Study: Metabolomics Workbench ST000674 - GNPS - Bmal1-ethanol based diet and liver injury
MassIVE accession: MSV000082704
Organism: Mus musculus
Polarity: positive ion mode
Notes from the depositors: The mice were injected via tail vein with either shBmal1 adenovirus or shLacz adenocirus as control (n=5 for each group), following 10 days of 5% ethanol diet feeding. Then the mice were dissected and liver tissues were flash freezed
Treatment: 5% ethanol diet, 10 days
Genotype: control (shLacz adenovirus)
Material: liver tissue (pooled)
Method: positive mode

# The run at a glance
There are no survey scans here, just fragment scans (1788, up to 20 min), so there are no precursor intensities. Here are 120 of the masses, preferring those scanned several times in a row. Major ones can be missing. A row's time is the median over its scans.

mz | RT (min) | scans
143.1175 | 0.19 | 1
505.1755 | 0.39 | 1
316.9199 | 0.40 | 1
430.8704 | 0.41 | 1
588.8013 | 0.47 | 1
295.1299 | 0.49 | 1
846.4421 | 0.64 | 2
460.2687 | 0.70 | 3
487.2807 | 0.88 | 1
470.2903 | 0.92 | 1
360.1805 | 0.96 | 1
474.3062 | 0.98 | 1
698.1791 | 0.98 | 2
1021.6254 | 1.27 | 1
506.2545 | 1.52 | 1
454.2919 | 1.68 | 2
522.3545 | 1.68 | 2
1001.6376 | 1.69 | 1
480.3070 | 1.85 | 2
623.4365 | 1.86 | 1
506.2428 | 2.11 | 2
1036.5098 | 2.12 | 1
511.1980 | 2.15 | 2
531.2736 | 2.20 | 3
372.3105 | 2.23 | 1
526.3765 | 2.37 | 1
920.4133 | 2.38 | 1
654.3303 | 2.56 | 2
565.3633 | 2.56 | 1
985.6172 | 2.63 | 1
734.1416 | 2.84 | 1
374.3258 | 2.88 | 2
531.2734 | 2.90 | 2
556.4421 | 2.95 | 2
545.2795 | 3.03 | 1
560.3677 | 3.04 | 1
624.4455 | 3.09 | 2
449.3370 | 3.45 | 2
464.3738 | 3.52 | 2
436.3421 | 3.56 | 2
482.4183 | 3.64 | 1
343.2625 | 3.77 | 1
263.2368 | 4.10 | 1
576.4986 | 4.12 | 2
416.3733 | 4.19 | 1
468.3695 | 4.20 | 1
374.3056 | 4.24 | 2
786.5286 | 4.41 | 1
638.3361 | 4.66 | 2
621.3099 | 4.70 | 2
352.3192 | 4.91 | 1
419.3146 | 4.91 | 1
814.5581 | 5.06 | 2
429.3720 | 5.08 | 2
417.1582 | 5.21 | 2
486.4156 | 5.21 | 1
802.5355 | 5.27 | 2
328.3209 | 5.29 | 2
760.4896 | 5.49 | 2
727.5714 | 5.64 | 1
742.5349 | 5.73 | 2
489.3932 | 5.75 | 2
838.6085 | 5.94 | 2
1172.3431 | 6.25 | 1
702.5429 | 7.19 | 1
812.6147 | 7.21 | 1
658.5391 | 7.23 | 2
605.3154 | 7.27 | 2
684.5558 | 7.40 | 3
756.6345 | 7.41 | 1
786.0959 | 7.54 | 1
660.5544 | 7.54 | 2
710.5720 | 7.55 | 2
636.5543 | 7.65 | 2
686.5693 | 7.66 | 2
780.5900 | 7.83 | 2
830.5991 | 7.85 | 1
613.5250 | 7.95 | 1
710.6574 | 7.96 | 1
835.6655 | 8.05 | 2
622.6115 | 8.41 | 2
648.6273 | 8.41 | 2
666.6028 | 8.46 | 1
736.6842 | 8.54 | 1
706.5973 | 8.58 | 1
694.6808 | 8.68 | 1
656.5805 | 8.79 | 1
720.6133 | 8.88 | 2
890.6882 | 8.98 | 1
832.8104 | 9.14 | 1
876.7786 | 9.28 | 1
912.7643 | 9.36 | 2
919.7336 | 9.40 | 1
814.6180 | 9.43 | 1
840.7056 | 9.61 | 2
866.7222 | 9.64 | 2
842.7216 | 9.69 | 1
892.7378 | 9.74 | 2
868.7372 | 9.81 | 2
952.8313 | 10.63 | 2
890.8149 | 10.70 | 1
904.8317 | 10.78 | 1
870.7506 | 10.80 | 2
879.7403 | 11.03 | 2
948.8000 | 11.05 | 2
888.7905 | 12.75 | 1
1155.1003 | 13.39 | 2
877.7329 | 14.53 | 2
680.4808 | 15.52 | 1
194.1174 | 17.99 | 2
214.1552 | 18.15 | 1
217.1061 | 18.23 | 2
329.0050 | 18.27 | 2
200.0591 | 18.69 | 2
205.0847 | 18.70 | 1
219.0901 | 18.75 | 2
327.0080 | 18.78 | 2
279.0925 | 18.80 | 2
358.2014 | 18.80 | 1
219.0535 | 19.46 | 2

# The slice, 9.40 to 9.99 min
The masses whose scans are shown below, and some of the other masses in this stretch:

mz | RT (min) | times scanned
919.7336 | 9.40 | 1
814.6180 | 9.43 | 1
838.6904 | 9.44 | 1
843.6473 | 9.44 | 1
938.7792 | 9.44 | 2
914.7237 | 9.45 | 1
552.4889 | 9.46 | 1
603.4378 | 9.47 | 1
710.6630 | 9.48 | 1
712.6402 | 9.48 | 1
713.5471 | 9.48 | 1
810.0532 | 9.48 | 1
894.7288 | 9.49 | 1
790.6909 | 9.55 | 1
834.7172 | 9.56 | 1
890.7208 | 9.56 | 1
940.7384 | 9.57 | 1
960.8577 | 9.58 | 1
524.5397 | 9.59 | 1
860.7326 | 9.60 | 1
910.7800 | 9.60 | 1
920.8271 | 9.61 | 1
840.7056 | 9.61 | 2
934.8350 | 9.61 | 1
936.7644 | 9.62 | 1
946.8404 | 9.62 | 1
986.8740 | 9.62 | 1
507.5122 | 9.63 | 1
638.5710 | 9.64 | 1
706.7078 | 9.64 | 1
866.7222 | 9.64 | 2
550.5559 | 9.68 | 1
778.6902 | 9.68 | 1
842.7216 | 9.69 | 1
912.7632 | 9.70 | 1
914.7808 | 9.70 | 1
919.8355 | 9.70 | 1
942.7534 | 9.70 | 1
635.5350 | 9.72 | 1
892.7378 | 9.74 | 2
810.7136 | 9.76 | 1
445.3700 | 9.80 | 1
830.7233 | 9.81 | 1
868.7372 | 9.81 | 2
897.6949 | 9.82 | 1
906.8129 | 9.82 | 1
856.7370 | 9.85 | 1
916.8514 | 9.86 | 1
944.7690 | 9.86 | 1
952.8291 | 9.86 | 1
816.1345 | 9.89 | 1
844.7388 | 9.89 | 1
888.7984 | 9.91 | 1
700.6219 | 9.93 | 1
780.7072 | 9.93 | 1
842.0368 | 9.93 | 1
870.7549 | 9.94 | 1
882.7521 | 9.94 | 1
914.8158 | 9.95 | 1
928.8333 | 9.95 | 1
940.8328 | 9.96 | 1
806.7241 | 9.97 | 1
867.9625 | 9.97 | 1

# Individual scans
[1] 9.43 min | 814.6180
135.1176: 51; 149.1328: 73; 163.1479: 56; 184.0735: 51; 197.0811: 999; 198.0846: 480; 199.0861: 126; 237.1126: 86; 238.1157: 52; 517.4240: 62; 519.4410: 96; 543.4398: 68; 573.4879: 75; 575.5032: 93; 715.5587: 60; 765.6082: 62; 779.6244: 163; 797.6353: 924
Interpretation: Low-mass fragments fit 163.1479 C12H19+, 149.1328 C11H17+, 135.1176 C10H15+. No formula scored well. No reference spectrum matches.

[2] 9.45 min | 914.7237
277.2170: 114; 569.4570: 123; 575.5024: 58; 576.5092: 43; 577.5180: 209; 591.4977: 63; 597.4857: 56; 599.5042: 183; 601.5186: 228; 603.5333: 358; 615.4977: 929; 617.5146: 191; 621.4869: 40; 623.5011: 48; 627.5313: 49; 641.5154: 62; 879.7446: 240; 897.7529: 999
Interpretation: Ion formula probably C59H96NO6+. Estimated probability 0.89.

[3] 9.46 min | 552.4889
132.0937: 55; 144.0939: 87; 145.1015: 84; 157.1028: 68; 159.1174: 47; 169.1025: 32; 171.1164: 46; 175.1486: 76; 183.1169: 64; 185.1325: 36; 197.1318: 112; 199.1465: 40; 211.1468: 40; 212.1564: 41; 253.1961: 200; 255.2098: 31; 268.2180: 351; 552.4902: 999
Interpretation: Low-mass fragments fit 171.1164 C13H15+, 169.1025 C13H13+, 159.1174 C12H15+, 145.1015 C11H13+. No formula scored well. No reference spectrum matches.

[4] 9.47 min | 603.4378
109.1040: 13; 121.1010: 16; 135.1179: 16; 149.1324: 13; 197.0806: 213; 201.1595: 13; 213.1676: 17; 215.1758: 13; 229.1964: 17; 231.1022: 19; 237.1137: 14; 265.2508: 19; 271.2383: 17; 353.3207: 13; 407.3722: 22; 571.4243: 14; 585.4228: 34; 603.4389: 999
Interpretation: Low-mass fragments fit 149.1324 C11H17+, 135.1179 C10H15+, 121.1010 C9H13+. No formula scored well. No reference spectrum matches.

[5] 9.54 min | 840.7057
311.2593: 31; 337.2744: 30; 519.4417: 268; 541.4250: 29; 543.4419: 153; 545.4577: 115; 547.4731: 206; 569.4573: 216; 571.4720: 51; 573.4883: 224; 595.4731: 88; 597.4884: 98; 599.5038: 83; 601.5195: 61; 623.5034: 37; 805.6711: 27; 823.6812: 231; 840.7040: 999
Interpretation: Lipid: TG 50:6 (C53H90O6, [M+NH4]+).

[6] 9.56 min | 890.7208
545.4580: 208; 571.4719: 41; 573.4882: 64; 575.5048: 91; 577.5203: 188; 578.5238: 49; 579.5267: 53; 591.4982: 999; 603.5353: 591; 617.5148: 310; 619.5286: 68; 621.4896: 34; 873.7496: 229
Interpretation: C57H96NO6+; most likely C57H92O6 as [M+NH4]+. No structure assigned. Estimated probability 0.90.

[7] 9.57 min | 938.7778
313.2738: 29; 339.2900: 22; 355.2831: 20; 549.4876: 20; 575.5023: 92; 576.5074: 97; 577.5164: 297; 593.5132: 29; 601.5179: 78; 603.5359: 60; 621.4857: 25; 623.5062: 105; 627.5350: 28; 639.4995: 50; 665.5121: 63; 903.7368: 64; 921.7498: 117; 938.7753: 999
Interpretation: Mass differences fit NH3 to 921.7498. No formula scored well. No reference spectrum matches. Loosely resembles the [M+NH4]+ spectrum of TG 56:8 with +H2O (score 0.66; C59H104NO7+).

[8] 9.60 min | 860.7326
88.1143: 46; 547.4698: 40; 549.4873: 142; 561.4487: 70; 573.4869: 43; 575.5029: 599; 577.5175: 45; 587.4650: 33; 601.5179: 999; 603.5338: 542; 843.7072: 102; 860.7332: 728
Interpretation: Mass differences fit NH3 to 843.7072. Ion formula probably C53H98NO7+.

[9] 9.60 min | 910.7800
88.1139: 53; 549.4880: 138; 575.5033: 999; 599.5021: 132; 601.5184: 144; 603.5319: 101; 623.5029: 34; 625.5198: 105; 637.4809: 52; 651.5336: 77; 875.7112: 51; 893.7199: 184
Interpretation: C58H104NO6+; most likely C58H100O6 as [M+NH4]+. No structure assigned. A better scan would help confirm this. Estimated probability 0.73.

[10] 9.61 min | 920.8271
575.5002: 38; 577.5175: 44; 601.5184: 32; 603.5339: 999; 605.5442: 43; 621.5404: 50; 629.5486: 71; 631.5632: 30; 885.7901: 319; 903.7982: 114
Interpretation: Mass differences fit NH3 to 903.7982, H2O + NH3 to 885.7901. Ion formula probably C57H110NO7+.

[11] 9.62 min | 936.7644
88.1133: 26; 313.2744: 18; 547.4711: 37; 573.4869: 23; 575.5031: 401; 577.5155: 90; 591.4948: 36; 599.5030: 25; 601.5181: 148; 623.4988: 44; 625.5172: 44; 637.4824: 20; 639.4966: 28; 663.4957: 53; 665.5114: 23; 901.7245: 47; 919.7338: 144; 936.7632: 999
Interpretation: Ion formula probably C59H102NO7+.

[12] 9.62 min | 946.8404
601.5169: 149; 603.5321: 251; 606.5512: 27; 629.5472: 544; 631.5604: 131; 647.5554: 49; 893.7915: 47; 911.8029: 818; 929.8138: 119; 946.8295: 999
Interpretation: Mass differences fit NH3 to 929.8138, H2O + NH3 to 911.8029. Ion formula probably C59H112NO7+.

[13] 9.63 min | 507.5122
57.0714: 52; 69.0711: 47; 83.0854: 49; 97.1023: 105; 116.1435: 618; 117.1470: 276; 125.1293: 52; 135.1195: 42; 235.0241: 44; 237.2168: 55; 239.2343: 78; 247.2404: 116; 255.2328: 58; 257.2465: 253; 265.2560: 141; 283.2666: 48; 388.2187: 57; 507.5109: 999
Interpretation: The ion is C34H67O2+. Another ion of the same compound would help confirm this.

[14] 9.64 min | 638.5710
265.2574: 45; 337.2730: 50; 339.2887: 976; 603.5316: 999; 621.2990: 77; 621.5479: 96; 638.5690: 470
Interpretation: Fragments are those of a diacylglycerol. Mass fits DG 18:1_18:1, C39H72O5, as [M+NH4]+.

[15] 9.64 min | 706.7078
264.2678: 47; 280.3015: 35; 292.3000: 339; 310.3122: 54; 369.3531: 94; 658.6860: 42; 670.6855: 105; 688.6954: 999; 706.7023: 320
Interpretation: Mass differences fit H2O to 688.6954, 2 H2O to 670.6855. A weak lead: Cer 46:1;O2, C46H91NO3, [M+H]+. Estimated probability 0.50.

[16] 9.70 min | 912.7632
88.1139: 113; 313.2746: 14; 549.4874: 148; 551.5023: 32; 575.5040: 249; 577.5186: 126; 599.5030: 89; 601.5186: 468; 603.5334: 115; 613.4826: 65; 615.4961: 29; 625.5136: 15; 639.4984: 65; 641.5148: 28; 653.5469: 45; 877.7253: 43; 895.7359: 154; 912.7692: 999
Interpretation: Mass differences fit NH3 to 895.7359. Ion formula probably C57H102NO7+.

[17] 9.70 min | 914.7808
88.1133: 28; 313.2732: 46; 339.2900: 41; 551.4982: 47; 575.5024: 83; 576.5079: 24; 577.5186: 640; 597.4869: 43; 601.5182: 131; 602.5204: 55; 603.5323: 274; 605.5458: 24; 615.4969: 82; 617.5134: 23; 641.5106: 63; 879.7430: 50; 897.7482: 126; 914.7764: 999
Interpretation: Ion formula probably C57H104NO7+.

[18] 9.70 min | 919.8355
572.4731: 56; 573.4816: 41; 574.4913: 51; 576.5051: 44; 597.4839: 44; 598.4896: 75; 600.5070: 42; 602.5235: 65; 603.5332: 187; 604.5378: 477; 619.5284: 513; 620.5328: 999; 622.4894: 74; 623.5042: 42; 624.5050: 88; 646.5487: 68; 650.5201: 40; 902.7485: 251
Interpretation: Ion formula probably C57H111N2O6+. Another ion of the same compound would help confirm this.

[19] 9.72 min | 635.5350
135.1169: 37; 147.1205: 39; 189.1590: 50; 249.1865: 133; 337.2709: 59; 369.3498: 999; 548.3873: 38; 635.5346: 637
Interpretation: Formula candidates: C38H71N2O5+ 0.52. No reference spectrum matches.

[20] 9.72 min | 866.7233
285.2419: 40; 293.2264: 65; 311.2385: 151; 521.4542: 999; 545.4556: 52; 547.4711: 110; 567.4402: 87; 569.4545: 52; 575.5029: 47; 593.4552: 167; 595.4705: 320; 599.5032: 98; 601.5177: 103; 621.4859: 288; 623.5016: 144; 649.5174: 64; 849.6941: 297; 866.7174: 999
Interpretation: triacylglycerol; TG 52:7; C55H92O6; [M+NH4]+.

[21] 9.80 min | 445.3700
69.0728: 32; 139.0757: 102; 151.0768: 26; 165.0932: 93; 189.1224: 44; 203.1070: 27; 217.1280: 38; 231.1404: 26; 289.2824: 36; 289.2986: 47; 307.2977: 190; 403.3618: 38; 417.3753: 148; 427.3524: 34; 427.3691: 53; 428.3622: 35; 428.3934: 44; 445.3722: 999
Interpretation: Mass differences fit CO to 417.3753, C2H2O to 403.3618. No formula scored well. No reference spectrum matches.

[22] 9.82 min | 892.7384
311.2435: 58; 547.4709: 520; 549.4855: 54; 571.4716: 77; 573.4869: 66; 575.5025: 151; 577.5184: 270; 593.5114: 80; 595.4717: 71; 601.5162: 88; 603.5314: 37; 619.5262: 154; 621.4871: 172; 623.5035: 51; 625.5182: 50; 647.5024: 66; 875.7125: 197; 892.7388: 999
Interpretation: triacylglycerol; TG 54:8; C57H94O6; [M+NH4]+.

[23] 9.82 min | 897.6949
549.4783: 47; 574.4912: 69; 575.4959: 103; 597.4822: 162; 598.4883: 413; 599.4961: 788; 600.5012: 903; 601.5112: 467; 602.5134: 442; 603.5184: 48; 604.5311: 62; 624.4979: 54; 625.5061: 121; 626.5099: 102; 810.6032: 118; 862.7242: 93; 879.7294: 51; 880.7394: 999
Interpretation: Elutes with scan 22, and together they fit one molecule, C57H94O6, as [M+NH4]+ there and [M+Na]+ here. The ion is then C57H94NaO6+.

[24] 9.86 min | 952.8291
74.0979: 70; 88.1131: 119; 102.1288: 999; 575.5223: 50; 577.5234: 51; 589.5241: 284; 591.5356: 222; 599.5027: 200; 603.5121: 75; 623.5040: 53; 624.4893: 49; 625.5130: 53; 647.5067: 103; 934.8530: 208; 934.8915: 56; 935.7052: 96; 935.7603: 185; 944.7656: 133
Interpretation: Ion formula probably C61H110NO6+. Estimated probability 0.79. Likely class: Glycerolipids.

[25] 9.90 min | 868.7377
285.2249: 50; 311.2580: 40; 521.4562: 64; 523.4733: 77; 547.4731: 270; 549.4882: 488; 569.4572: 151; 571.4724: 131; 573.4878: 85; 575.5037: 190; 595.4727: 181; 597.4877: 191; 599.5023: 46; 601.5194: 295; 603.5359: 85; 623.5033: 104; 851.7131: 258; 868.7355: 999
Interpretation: triacylglycerol; TG 52:6; C55H94O6; [M+NH4]+.

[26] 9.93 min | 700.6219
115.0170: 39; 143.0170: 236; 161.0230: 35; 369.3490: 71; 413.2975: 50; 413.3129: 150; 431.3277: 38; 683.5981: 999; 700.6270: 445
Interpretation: Mass differences fit NH3 to 683.5981. [M+NH4]+ of C42H82O4S; a weak lead is octadecyl 3-(3-octadecoxy-3-oxopropyl)sulfanylpropanoate, CCCCCCCCCCCCCCCCCCOC(=O)CCSCCC(=O)OCCCCCCCCCCCCCCCCCC or something close to it. Estimated probability 0.51.

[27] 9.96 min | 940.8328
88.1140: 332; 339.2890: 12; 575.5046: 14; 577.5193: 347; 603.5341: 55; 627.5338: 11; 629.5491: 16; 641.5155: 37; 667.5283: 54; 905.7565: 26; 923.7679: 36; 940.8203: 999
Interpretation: C60H110NO6+; most likely C60H106O6 as [M+NH4]+. No structure assigned. Estimated probability 0.89. Likely class: Glycerolipids.

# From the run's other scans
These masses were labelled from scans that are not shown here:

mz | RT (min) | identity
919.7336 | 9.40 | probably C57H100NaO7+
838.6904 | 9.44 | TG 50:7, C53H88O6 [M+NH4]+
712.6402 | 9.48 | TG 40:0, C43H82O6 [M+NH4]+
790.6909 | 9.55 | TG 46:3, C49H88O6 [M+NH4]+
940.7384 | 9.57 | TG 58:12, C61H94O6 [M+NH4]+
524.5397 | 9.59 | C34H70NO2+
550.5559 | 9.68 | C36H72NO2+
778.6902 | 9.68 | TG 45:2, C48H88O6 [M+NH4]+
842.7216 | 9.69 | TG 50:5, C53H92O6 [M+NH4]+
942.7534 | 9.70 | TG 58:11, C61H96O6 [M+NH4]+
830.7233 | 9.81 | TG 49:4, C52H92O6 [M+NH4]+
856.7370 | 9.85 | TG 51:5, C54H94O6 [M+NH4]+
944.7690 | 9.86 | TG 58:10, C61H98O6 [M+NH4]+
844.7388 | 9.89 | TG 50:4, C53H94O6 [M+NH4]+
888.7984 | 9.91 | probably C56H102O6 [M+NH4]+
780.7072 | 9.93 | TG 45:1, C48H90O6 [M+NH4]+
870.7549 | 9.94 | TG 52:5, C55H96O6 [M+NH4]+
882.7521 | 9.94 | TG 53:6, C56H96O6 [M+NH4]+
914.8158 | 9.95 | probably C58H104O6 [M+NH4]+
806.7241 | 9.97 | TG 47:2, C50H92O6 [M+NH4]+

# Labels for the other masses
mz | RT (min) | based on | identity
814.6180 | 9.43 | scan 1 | no label
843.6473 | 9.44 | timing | probably [M+Na]+ of the molecule that gives 838.6904 (TG 50:7)
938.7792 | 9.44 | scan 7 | no label
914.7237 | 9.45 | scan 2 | tentatively C59H96NO6+
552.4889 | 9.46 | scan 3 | no label
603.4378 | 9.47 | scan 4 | no label
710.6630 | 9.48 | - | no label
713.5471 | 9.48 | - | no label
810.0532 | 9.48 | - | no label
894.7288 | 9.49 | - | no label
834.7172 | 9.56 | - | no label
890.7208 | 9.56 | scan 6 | probably C57H92O6 [M+NH4]+
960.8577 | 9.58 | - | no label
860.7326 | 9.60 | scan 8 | tentatively C53H98NO7+
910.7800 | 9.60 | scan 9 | probably C58H100O6 [M+NH4]+
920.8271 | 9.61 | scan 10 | tentatively C57H110NO7+
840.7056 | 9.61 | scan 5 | TG 50:6, C53H90O6 [M+NH4]+
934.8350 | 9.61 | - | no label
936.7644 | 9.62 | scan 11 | tentatively C59H102NO7+
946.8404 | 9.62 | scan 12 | tentatively C59H112NO7+
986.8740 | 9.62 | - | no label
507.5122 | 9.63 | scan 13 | probably C34H67O2+
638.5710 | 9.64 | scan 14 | DG 18:1_18:1, C39H72O5 [M+NH4]+
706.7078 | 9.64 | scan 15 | tentatively Cer 46:1;O2, C46H91NO3 [M+H]+
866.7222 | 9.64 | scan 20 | TG 52:7, C55H92O6 [M+NH4]+
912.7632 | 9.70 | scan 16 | tentatively C57H102NO7+
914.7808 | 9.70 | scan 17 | tentatively C57H104NO7+
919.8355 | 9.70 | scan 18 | tentatively C57H111N2O6+
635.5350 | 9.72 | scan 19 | no label
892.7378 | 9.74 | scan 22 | TG 54:8, C57H94O6 [M+NH4]+
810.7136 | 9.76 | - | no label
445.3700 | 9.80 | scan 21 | no label
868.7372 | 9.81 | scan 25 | TG 52:6, C55H94O6 [M+NH4]+
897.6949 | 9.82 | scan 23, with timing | probably [M+Na]+ of the molecule that gives 892.7378 (TG 54:8)
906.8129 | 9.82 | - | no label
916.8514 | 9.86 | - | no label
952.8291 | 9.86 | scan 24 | tentatively C61H110NO6+
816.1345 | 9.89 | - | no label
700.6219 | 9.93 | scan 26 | tentatively octadecyl 3-(3-octadecoxy-3-oxopropyl)sulfanylpropanoate or an isomer, C42H82O4S [M+NH4]+, usually a lab contaminant
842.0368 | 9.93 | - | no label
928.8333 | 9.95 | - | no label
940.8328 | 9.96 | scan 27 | probably C60H106O6 [M+NH4]+
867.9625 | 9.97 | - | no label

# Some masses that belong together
- At 9.44 min, 2 masses probably come from one molecule, TG 50:7 (C53H88O6): 838.6904 [M+NH4]+ and 843.6473 [M+Na]+.
- At 9.74 min, 2 masses probably come from one molecule, TG 54:8 (C57H94O6): 892.7378 [M+NH4]+ and 897.6949 [M+Na]+.